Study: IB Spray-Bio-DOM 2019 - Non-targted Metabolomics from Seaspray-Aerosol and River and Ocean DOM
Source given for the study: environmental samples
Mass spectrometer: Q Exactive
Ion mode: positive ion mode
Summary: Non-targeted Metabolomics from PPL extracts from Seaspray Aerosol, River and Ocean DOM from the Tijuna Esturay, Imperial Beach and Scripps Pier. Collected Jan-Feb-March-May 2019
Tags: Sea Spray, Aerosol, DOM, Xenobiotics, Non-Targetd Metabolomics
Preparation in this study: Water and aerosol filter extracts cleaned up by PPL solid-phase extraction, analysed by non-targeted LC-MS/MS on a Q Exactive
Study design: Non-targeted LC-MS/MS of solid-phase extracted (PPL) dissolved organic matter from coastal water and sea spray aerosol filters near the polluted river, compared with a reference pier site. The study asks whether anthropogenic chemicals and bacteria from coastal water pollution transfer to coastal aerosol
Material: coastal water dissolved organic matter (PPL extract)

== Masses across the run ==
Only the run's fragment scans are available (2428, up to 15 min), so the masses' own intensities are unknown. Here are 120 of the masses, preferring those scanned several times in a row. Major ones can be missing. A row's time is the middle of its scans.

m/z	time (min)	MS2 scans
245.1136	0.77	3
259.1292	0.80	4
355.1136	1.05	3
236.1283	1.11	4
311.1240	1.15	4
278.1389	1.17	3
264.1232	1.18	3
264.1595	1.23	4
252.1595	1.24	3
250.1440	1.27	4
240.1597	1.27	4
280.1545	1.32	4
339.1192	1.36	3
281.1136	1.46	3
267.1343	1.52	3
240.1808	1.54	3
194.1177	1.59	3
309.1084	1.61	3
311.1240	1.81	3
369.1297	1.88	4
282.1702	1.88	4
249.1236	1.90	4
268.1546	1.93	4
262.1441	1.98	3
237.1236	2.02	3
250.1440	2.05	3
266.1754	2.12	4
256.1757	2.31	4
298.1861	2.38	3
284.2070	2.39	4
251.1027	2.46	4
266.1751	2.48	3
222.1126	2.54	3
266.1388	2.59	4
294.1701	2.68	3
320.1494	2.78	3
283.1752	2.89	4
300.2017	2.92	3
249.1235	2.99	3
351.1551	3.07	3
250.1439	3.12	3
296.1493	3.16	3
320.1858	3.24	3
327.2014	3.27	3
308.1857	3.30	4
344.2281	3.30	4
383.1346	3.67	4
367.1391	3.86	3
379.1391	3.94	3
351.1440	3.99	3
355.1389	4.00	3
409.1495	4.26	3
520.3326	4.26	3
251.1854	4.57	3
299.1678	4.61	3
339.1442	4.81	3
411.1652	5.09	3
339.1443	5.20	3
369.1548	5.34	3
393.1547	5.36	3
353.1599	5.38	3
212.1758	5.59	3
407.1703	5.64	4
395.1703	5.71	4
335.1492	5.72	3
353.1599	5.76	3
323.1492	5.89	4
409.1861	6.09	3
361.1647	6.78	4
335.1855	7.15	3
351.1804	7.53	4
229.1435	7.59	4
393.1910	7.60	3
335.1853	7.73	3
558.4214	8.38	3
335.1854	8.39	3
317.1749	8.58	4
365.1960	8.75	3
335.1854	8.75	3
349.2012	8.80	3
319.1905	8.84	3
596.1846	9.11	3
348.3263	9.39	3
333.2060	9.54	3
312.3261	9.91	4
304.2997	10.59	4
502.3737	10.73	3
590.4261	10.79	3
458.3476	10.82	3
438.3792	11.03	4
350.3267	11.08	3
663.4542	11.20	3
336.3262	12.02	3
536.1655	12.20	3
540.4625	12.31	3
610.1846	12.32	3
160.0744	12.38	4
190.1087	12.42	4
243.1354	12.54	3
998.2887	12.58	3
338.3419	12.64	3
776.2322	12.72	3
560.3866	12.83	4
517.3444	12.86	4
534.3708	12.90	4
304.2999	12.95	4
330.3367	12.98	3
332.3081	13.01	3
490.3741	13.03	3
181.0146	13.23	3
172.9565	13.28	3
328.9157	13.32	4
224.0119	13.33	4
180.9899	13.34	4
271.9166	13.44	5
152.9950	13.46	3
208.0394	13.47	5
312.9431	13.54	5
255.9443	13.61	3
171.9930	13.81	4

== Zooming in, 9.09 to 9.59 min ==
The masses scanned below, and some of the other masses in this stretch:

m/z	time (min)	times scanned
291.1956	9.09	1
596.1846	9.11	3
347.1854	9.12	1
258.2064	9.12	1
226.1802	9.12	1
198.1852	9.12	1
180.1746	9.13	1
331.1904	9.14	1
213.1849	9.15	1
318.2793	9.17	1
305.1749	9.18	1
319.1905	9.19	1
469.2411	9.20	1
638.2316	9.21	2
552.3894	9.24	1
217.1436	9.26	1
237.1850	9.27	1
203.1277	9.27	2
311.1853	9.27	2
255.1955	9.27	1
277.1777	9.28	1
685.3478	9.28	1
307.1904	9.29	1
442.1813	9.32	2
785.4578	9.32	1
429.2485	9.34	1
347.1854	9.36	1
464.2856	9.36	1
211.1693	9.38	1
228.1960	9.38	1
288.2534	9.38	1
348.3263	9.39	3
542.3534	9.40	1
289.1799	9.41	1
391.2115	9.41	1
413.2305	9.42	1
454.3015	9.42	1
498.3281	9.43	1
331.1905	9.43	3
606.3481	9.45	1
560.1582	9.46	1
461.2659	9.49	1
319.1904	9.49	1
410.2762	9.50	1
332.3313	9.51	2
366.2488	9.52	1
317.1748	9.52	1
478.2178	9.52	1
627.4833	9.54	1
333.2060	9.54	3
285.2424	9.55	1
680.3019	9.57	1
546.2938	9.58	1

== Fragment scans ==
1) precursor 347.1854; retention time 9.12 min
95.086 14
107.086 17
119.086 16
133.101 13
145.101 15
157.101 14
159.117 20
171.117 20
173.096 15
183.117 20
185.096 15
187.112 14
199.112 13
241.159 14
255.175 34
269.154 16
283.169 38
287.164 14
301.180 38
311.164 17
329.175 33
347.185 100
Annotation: The ion is C20H27O5+.
Peak formulas, by exact mass: 347.185 C20H27O5+ precursor; 329.175 C20H25O4+ (H2O lost); 311.164 C20H23O3+ (2 H2O lost); 301.180 C19H25O3+ (CH2O2 lost); 287.164 C18H23O3+ (C2H4O2 lost); 283.169 C19H23O2+ (CH2O2 + H2O lost); 269.154 C18H21O2+ (C2H6O3 lost); 255.175 C18H23O+ (C2H4O4 lost); 241.159 C17H21O+ (C3H6O4 lost); 199.112 C14H15O+ (C6H12O4 lost); 187.112 C13H15O+ (C7H12O4 lost); 185.096 C13H13O+ (C7H14O4 lost); 183.117 C14H15+ (C6H12O5 lost); 173.096 C12H13O+ (C8H14O4 lost); 171.117 C13H15+ (C7H12O5 lost); 159.117 C12H15+ (C8H12O5 lost); 157.101 C12H13+ (C8H14O5 lost); 145.101 C11H13+; 133.101 C10H13+; 119.086 C9H11+; 107.086 C8H11+; 95.086 C7H11+

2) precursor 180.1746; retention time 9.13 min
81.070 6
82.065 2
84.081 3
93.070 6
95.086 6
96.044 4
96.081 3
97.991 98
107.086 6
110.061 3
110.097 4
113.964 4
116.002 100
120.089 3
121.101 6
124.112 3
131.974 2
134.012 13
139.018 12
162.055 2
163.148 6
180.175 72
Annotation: Ion formula probably C12H22N+. Possibly formed in the source. Some main peaks are unassigned, so the spectrum may be mixed.

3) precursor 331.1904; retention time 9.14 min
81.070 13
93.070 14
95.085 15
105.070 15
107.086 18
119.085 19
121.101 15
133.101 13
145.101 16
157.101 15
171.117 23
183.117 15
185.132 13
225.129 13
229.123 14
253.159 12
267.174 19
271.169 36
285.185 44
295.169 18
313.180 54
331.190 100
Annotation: The ion is C20H27O4+.
Peak formulas, by exact mass: 331.190 C20H27O4+ precursor; 313.180 C20H25O3+ (H2O lost); 295.169 C20H23O2+ (2 H2O lost); 285.185 C19H25O2+ (CH2O2 lost); 271.169 C18H23O2+ (C2H4O2 lost); 267.174 C19H23O+ (CH2O2 + H2O lost); 253.159 C18H21O+ (C2H6O3 lost); 229.123 C15H17O2+ (C5H10O2 lost); 185.132 C14H17+ (C6H10O4 lost); 183.117 C14H15+ (C6H12O4 lost); 171.117 C13H15+ (C7H12O4 lost); 157.101 C12H13+ (C8H14O4 lost); 145.101 C11H13+ (C9H14O4 lost); 133.101 C10H13+ (C10H14O4 lost); 121.101 C9H13+; 119.085 C9H11+; 107.086 C8H11+; 105.070 C8H9+; 95.085 C7H11+; 93.070 C7H9+; 81.070 C6H9+

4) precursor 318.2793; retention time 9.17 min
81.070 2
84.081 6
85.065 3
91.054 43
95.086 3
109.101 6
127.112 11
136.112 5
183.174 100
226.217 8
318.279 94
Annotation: C21H36NO+; most likely C21H36NO as [M]+. No structure assigned. Likely class: Benzene and substituted derivatives.
Peak formulas, by exact mass: 318.279 C21H36NO+ precursor; 226.217 C14H28NO+ (C7H8 lost); 183.174 C12H23O+ (C9H13N lost); 136.112 C9H14N+ (C12H22O lost); 127.112 C8H15O+ (C13H21N lost); 109.101 C8H13+; 91.054 C7H7+; 84.081 C5H10N+
Structure candidates for C21H36NO [M]+, most likely first: CCCCCCCC(=O)CCCC[N+](C)(C)Cc1ccccc1 (in silico) 0.19; something else 0.81

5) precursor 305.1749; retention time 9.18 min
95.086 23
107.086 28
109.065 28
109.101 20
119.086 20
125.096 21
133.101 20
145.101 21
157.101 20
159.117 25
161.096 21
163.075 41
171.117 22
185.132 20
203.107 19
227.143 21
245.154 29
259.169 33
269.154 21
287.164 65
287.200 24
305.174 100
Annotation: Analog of parthenolide (C=C1C(=O)OC2C1CCC(C)=CCCC1(C)OC21); mass difference +56.0262, +C3H4O. Formula C18H24O4, [M+H]+. Treat the relationship as a lead only.
Peak formulas, by exact mass: 305.174 C18H25O4+ precursor; 287.164 C18H23O3+ (H2O lost); 269.154 C18H21O2+ (2 H2O lost); 259.169 C17H23O2+ (CH2O2 lost); 245.154 C16H21O2+ (C2H4O2 lost); 227.143 C16H19O+ (C2H6O3 lost); 203.107 C13H15O2+ (C5H10O2 lost); 185.132 C14H17+ (C4H8O4 lost); 171.117 C13H15+ (C5H10O4 lost); 161.096 C11H13O+ (C7H12O3 lost); 159.117 C12H15+ (C6H10O4 lost); 157.101 C12H13+ (C6H12O4 lost); 145.101 C11H13+ (C7H12O4 lost); 133.101 C10H13+ (C8H12O4 lost); 125.096 C8H13O+ (C10H12O3 lost); 119.086 C9H11+ (C9H14O4 lost); 109.101 C8H13+ (C10H12O4 lost); 109.065 C7H9O+ (C11H16O3 lost); 107.086 C8H11+ (C10H14O4 lost); 95.086 C7H11+

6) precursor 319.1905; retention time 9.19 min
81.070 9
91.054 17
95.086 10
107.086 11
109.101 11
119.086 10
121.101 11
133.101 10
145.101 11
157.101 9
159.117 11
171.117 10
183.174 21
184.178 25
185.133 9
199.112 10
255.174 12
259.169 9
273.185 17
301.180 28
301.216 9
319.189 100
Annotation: The ion is C19H27O4+.
Peak formulas, by exact mass: 319.189 C19H27O4+ precursor; 301.180 C19H25O3+ (H2O lost); 273.185 C18H25O2+ (CH2O2 lost); 259.169 C17H23O2+ (C2H4O2 lost); 255.174 C18H23O+ (CH2O2 + H2O lost); 199.112 C14H15O+ (C5H12O3 lost); 185.133 C14H17+ (C5H10O4 lost); 183.174 C12H23O+ (C7H4O3 lost); 171.117 C13H15+ (C6H12O4 lost); 159.117 C12H15+ (C7H12O4 lost); 157.101 C12H13+ (C7H14O4 lost); 145.101 C11H13+ (C8H14O4 lost); 133.101 C10H13+ (C9H14O4 lost); 121.101 C9H13+ (C10H14O4 lost); 119.086 C9H11+; 109.101 C8H13+; 107.086 C8H11+; 95.086 C7H11+; 91.054 C7H7+; 81.070 C6H9+

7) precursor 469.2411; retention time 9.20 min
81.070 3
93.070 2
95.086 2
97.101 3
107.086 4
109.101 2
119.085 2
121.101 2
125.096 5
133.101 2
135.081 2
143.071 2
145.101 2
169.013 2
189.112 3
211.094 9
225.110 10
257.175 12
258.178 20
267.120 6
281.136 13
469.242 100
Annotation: The ion is C22H38NaO9+. A better scan would help confirm this.
Peak formulas, by exact mass: 469.242 C22H38NaO9+ precursor; 281.136 C13H22NaO5+ (C9H16O4 lost); 267.120 C12H20NaO5+; 257.175 C14H25O4+; 225.110 C10H18NaO4+; 211.094 C9H16NaO4+; 189.112 C9H17O4+; 169.013 C7H5O5+; 145.101 C11H13+; 143.071 C7H11O3+; 135.081 C9H11O+; 133.101 C10H13+; 125.096 C8H13O+; 121.101 C9H13+; 119.085 C9H11+; 109.101 C8H13+; 107.086 C8H11+; 97.101 C7H13+; 95.086 C7H11+; 93.070 C7H9+; 81.070 C6H9+

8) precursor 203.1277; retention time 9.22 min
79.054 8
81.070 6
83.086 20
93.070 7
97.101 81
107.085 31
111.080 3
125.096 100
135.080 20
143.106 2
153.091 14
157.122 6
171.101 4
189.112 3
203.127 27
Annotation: The ion is C10H19O4+. Possibly formed in the source.
Peak formulas, by exact mass: 203.127 C10H19O4+ precursor; 157.122 C9H17O2+ (CH2O2 lost); 153.091 C9H13O2+; 135.080 C9H11O+; 125.096 C8H13O+ (C2H6O3 lost); 107.085 C8H11+; 97.101 C7H13+ (C3H6O4 lost); 93.070 C7H9+; 83.086 C6H11+ (C4H8O4 lost); 81.070 C6H9+ (C4H10O4 lost); 79.054 C6H7+

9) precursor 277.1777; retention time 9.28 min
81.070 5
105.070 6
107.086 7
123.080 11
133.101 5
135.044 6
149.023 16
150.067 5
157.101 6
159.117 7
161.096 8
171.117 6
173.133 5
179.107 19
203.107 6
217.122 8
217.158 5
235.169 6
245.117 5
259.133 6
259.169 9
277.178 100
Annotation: C15H26NaO3+; most likely C15H26O3 as [M+Na]+. No structure assigned. A better scan would help confirm this.
Peak formulas, by exact mass: 277.178 C15H26NaO3+ precursor; 235.169 C15H23O2+; 217.158 C15H21O+; 179.107 C11H15O2+; 173.133 C13H17+; 171.117 C13H15+; 159.117 C12H15+; 157.101 C12H13+; 133.101 C10H13+; 123.080 C8H11O+ (C7H15NaO2 lost); 107.086 C8H11+ (C7H15NaO3 lost); 105.070 C8H9+; 81.070 C6H9+ (C9H17NaO3 lost)

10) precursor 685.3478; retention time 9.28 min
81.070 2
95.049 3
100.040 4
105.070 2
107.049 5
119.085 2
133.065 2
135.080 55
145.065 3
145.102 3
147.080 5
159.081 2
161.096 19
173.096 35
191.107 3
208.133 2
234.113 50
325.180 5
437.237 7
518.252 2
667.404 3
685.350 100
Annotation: C40H49N2O8+; most likely C40H48N2O8 as [M+H]+. No structure assigned.
Peak formulas, by exact mass: 685.350 C40H49N2O8+ precursor; 325.180 C21H25O3+; 234.113 C13H16NO3+; 191.107 C12H15O2+; 173.096 C12H13O+; 161.096 C11H13O+; 147.080 C10H11O+; 145.102 C11H13+; 145.065 C10H9O+; 135.080 C9H11O+; 107.049 C7H7O+; 100.040 C4H6NO2+; 95.049 C6H7O+; 81.070 C6H9+
Structure candidates for C40H48N2O8 [M+H]+, most likely first: CC(C)(c1ccc(OCC(O)CN)cc1)c1ccc(OCC(O)COc2ccc(C(C)(C)c3ccc(OCC4CNC(=O)O4)cc3)cc2)cc1 (in silico) 0.15; something else 0.85

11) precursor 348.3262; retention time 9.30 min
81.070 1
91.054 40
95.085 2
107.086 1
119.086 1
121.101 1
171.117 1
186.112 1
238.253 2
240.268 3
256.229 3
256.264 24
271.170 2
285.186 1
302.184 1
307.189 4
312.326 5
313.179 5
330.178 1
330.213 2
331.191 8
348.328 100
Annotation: C23H42NO+; most likely C23H42NO as [M]+. No structure assigned. Likely class: Benzene and substituted derivatives.
Peak formulas, by exact mass: 348.328 C23H42NO+ precursor; 256.264 C16H34NO+ (C7H8 lost); 240.268 C16H34N+ (C7H8O lost); 95.085 C7H11+; 91.054 C7H7+
Structure candidates for C23H42NO [M]+, most likely first: CCCCCCCCCCCCC(O)C[N+](C)(C)Cc1ccccc1 (in silico) 0.11; something else 0.89

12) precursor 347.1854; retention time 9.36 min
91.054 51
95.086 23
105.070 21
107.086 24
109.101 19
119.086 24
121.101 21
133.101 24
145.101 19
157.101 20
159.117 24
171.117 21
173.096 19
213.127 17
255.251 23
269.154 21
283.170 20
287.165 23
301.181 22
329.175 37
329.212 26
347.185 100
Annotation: The ion is C20H27O5+.
Peak formulas, by exact mass: 347.185 C20H27O5+ precursor; 329.175 C20H25O4+ (H2O lost); 301.181 C19H25O3+ (CH2O2 lost); 287.165 C18H23O3+ (C2H4O2 lost); 283.170 C19H23O2+ (CH2O2 + H2O lost); 269.154 C18H21O2+ (C2H6O3 lost); 213.127 C15H17O+ (C5H10O4 lost); 173.096 C12H13O+ (C8H14O4 lost); 171.117 C13H15+ (C7H12O5 lost); 159.117 C12H15+ (C8H12O5 lost); 157.101 C12H13+ (C8H14O5 lost); 145.101 C11H13+; 133.101 C10H13+; 121.101 C9H13+; 119.086 C9H11+; 109.101 C8H13+; 107.086 C8H11+; 105.070 C8H9+; 95.086 C7H11+; 91.054 C7H7+

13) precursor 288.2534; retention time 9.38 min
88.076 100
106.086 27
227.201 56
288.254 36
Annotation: Level 2: Lauryl diethanolamide | C16H33NO3 | [M+H]+ | CCCCCCCCCCCC(=O)N(CCO)CCO Branching and double-bond position are not determined by this spectrum. Belongs to Lipids and lipid-like molecules > Fatty Acyls.
Peak formulas, by exact mass: 288.254 C16H34NO3+ precursor; 227.201 C14H27O2+ (C2H7NO lost); 106.086 C4H12NO2+ (C12H22O lost); 88.076 C4H10NO+

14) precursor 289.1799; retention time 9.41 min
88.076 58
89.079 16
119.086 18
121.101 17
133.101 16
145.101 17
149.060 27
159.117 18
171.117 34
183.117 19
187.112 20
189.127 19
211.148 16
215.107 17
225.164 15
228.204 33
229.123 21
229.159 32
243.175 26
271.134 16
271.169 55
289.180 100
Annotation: The ion is C18H25O3+.
Peak formulas, by exact mass: 289.180 C18H25O3+ precursor; 271.169 C18H23O2+ (H2O lost); 243.175 C17H23O+ (CH2O2 lost); 229.159 C16H21O+ (C2H4O2 lost); 229.123 C15H17O2+ (C3H8O lost); 225.164 C17H21+ (CH2O2 + H2O lost); 215.107 C14H15O2+ (C4H10O lost); 211.148 C16H19+ (C2H6O3 lost); 189.127 C13H17O+ (C5H8O2 lost); 187.112 C13H15O+ (C5H10O2 lost); 183.117 C14H15+ (C4H10O3 lost); 171.117 C13H15+ (C5H10O3 lost); 159.117 C12H15+ (C6H10O3 lost); 149.060 C9H9O2+ (C9H16O lost); 145.101 C11H13+ (C7H12O3 lost); 133.101 C10H13+ (C8H12O3 lost); 121.101 C9H13+ (C9H12O3 lost); 119.086 C9H11+ (C9H14O3 lost)

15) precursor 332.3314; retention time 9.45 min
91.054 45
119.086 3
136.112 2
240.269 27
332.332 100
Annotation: [M]+ of C23H42N: Benzyl-dimethyl-tetradecylammonium, CCCCCCCCCCCCCC[N+](C)(C)Cc1ccccc1, or an isomer much like it. Likely class: Benzene and substituted derivatives.
Peak formulas, by exact mass: 332.332 C23H42N+ precursor; 240.269 C16H34N+ (C7H8 lost); 136.112 C9H14N+ (C14H28 lost); 119.086 C9H11+; 91.054 C7H7+

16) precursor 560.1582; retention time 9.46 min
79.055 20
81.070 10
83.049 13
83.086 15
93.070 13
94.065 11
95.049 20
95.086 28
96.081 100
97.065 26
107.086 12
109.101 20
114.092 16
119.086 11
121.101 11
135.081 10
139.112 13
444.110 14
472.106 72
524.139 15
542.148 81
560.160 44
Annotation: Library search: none. Ranked ion formulas (unconfirmed): C27H30NO10S+ 0.83; C18H35KNO16+ 0.08. If C27H30NO10S+: fragment formulas: 542.148 C27H28NO9S+, 524.139 C27H26NO8S+, 472.106 C23H22NO8S+, 444.110 C22H22NO7S+, 139.112 C9H15O+, 135.081 C9H11O+, 121.101 C9H13+, 119.086 C9H11+, 114.092 C6H12NO+, 109.101 C8H13+, 107.086 C8H11+, 97.065 C6H9O+, 96.081 C6H10N+, 95.086 C7H11+, 95.049 C6H7O+, 94.065 C6H8N+, 93.070 C7H9+, 83.086 C6H11+, 83.049 C5H7O+, 81.070 C6H9+, 79.055 C6H7+. Mass differences fit H2O to 542.148.

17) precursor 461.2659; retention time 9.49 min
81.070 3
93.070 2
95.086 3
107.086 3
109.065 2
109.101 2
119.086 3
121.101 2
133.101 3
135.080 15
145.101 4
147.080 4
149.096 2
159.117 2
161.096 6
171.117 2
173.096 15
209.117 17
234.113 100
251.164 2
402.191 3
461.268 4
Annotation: C25H37N2O6+; most likely C25H33NO6 as [M+NH4]+. No structure assigned. Likely class: Benzene and substituted derivatives.
Peak formulas, by exact mass: 461.268 C25H37N2O6+ precursor; 234.113 C13H16NO3+; 209.117 C12H17O3+; 173.096 C12H13O+; 161.096 C11H13O+; 135.080 C9H11O+
Structure candidates for C25H33NO6 [M+NH4]+, most likely first: CC(C)OCC(O)COc1ccc(C(C)(C)c2ccc(OCC3CNC(=O)O3)cc2)cc1 (in silico) 0.20; something else 0.80

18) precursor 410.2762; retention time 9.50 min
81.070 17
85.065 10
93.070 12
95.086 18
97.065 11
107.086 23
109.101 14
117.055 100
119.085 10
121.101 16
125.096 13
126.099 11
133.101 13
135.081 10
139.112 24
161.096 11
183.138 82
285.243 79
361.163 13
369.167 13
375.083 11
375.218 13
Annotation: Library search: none. No confident formula. By mass alone: 139.112 C9H15O+, 135.081 C9H11O+, 133.101 C10H13+, 125.096 C8H13O+, 121.101 C9H13+, 119.085 C9H11+, 117.055 C5H9O3+, 109.101 C8H13+, 107.086 C8H11+, 97.065 C6H9O+, 95.086 C7H11+, 93.070 C7H9+, 85.065 C5H9O+, 81.070 C6H9+.

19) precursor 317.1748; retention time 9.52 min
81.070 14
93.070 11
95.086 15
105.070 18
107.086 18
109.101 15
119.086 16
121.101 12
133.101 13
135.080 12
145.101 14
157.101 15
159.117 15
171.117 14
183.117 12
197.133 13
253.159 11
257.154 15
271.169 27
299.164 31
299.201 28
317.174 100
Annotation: The ion is C19H25O4+.
Peak formulas, by exact mass: 317.174 C19H25O4+ precursor; 299.164 C19H23O3+ (H2O lost); 271.169 C18H23O2+ (CH2O2 lost); 257.154 C17H21O2+ (C2H4O2 lost); 253.159 C18H21O+ (CH2O2 + H2O lost); 197.133 C15H17+ (C4H8O4 lost); 183.117 C14H15+ (C5H10O4 lost); 171.117 C13H15+ (C6H10O4 lost); 159.117 C12H15+ (C7H10O4 lost); 157.101 C12H13+ (C7H12O4 lost); 145.101 C11H13+ (C8H12O4 lost); 135.080 C9H11O+ (C10H14O3 lost); 133.101 C10H13+ (C9H12O4 lost); 121.101 C9H13+ (C10H12O4 lost); 119.086 C9H11+ (C10H14O4 lost); 109.101 C8H13+; 107.086 C8H11+; 105.070 C8H9+; 95.086 C7H11+; 93.070 C7H9+; 81.070 C6H9+

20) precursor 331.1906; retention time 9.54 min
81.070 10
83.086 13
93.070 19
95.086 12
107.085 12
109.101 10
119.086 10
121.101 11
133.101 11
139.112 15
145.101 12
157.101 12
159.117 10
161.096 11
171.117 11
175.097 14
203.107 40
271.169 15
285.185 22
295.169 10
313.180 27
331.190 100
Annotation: The ion is C20H27O4+.
Peak formulas, by exact mass: 331.190 C20H27O4+ precursor; 313.180 C20H25O3+ (H2O lost); 295.169 C20H23O2+ (2 H2O lost); 285.185 C19H25O2+ (CH2O2 lost); 271.169 C18H23O2+ (C2H4O2 lost); 203.107 C13H15O2+ (C7H12O2 lost); 175.097 C8H15O4+ (C12H12 lost); 171.117 C13H15+ (C7H12O4 lost); 161.096 C11H13O+ (C9H14O3 lost); 159.117 C12H15+ (C8H12O4 lost); 157.101 C12H13+ (C8H14O4 lost); 145.101 C11H13+ (C9H14O4 lost); 139.112 C9H15O+ (C11H12O3 lost); 133.101 C10H13+ (C10H14O4 lost); 121.101 C9H13+; 119.086 C9H11+; 109.101 C8H13+; 107.085 C8H11+; 95.086 C7H11+; 93.070 C7H9+; 83.086 C6H11+; 81.070 C6H9+

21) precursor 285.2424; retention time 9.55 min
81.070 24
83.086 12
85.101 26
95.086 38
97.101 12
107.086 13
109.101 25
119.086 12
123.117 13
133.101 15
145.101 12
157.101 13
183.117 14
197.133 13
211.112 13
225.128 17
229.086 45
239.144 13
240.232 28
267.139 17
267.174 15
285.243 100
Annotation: Ion formula probably C17H33O3+.

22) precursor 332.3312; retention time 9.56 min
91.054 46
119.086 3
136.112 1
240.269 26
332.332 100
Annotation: [M]+ of C23H42N: Benzyl-dimethyl-tetradecylammonium, CCCCCCCCCCCCCC[N+](C)(C)Cc1ccccc1, or an isomer much like it. Likely class: Benzene and substituted derivatives.
Peak formulas, by exact mass: 332.332 C23H42N+ precursor; 240.269 C16H34N+ (C7H8 lost); 119.086 C9H11+; 91.054 C7H7+

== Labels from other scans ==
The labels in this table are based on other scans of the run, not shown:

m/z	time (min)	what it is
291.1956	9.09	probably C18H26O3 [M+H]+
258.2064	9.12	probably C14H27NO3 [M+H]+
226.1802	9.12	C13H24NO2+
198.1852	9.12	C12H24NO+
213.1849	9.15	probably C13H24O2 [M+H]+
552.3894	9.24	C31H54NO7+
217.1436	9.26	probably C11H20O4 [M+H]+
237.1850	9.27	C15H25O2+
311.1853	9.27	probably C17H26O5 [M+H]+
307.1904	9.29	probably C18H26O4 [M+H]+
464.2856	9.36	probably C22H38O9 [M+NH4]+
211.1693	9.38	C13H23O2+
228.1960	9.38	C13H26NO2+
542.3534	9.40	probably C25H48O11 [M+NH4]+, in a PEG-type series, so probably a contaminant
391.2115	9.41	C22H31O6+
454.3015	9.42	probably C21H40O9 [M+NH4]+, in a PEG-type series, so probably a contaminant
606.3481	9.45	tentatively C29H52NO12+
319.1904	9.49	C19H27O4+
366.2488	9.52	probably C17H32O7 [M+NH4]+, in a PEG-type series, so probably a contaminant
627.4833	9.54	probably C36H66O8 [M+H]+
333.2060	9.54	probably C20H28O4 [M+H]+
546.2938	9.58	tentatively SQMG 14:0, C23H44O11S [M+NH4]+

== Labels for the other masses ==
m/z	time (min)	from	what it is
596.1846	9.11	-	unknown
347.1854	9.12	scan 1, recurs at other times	C20H27O5+ (perhaps background, or a peak's tail)
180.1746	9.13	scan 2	tentatively C12H22N+ (the spectrum may be mixed)
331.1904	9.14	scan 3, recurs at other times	C20H27O4+ (perhaps background, or a peak's tail)
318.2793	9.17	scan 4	probably C21H36NO [M]+
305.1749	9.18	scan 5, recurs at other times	probably C18H24O4 [M+H]+ (perhaps background, or a peak's tail)
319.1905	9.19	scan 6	C19H27O4+
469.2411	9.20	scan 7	probably C22H38NaO9+
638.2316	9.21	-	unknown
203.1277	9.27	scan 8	C10H19O4+
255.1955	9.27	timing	probably [M+H]+ of the molecule that gives 277.1777 (C15H26O3)
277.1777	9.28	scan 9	probably C15H26O3 [M+Na]+
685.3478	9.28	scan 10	probably C40H48N2O8 [M+H]+
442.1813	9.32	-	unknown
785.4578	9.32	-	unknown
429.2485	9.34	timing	probably [M+H-H2O]+ of the molecule that gives 464.2856 (C22H38O9)
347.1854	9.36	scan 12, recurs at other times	C20H27O5+ (perhaps background, or a peak's tail)
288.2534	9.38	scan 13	putatively Lauryl diethanolamide or an isomer, C16H33NO3 [M+H]+, usually a lab contaminant
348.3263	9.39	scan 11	probably C23H42NO [M]+
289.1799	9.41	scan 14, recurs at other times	C18H25O3+ (perhaps background, or a peak's tail)
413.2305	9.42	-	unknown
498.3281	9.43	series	likely a PEG-type polymer or detergent, in a series with steps of C2H4O
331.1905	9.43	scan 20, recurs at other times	C20H27O4+ (perhaps background, or a peak's tail)
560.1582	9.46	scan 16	unknown
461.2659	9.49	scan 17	probably C25H33NO6 [M+NH4]+
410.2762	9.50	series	likely a PEG-type polymer or detergent, in a series with steps of C2H4O
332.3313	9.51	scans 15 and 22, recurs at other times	Benzyl-dimethyl-tetradecylammonium or an isomer, C23H42N [M]+, usually a lab contaminant (perhaps background, or a peak's tail)
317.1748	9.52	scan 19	C19H25O4+
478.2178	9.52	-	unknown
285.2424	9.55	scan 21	tentatively C17H33O3+
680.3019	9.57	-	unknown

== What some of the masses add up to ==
- At 9.28 min, 2 masses probably come from one molecule, C15H26O3: 277.1777 [M+Na]+ and 255.1955 [M+H]+.
- At 9.36 min, 2 masses probably come from one molecule, C22H38O9: 464.2856 [M+NH4]+ and 429.2485 [M+H-H2O]+.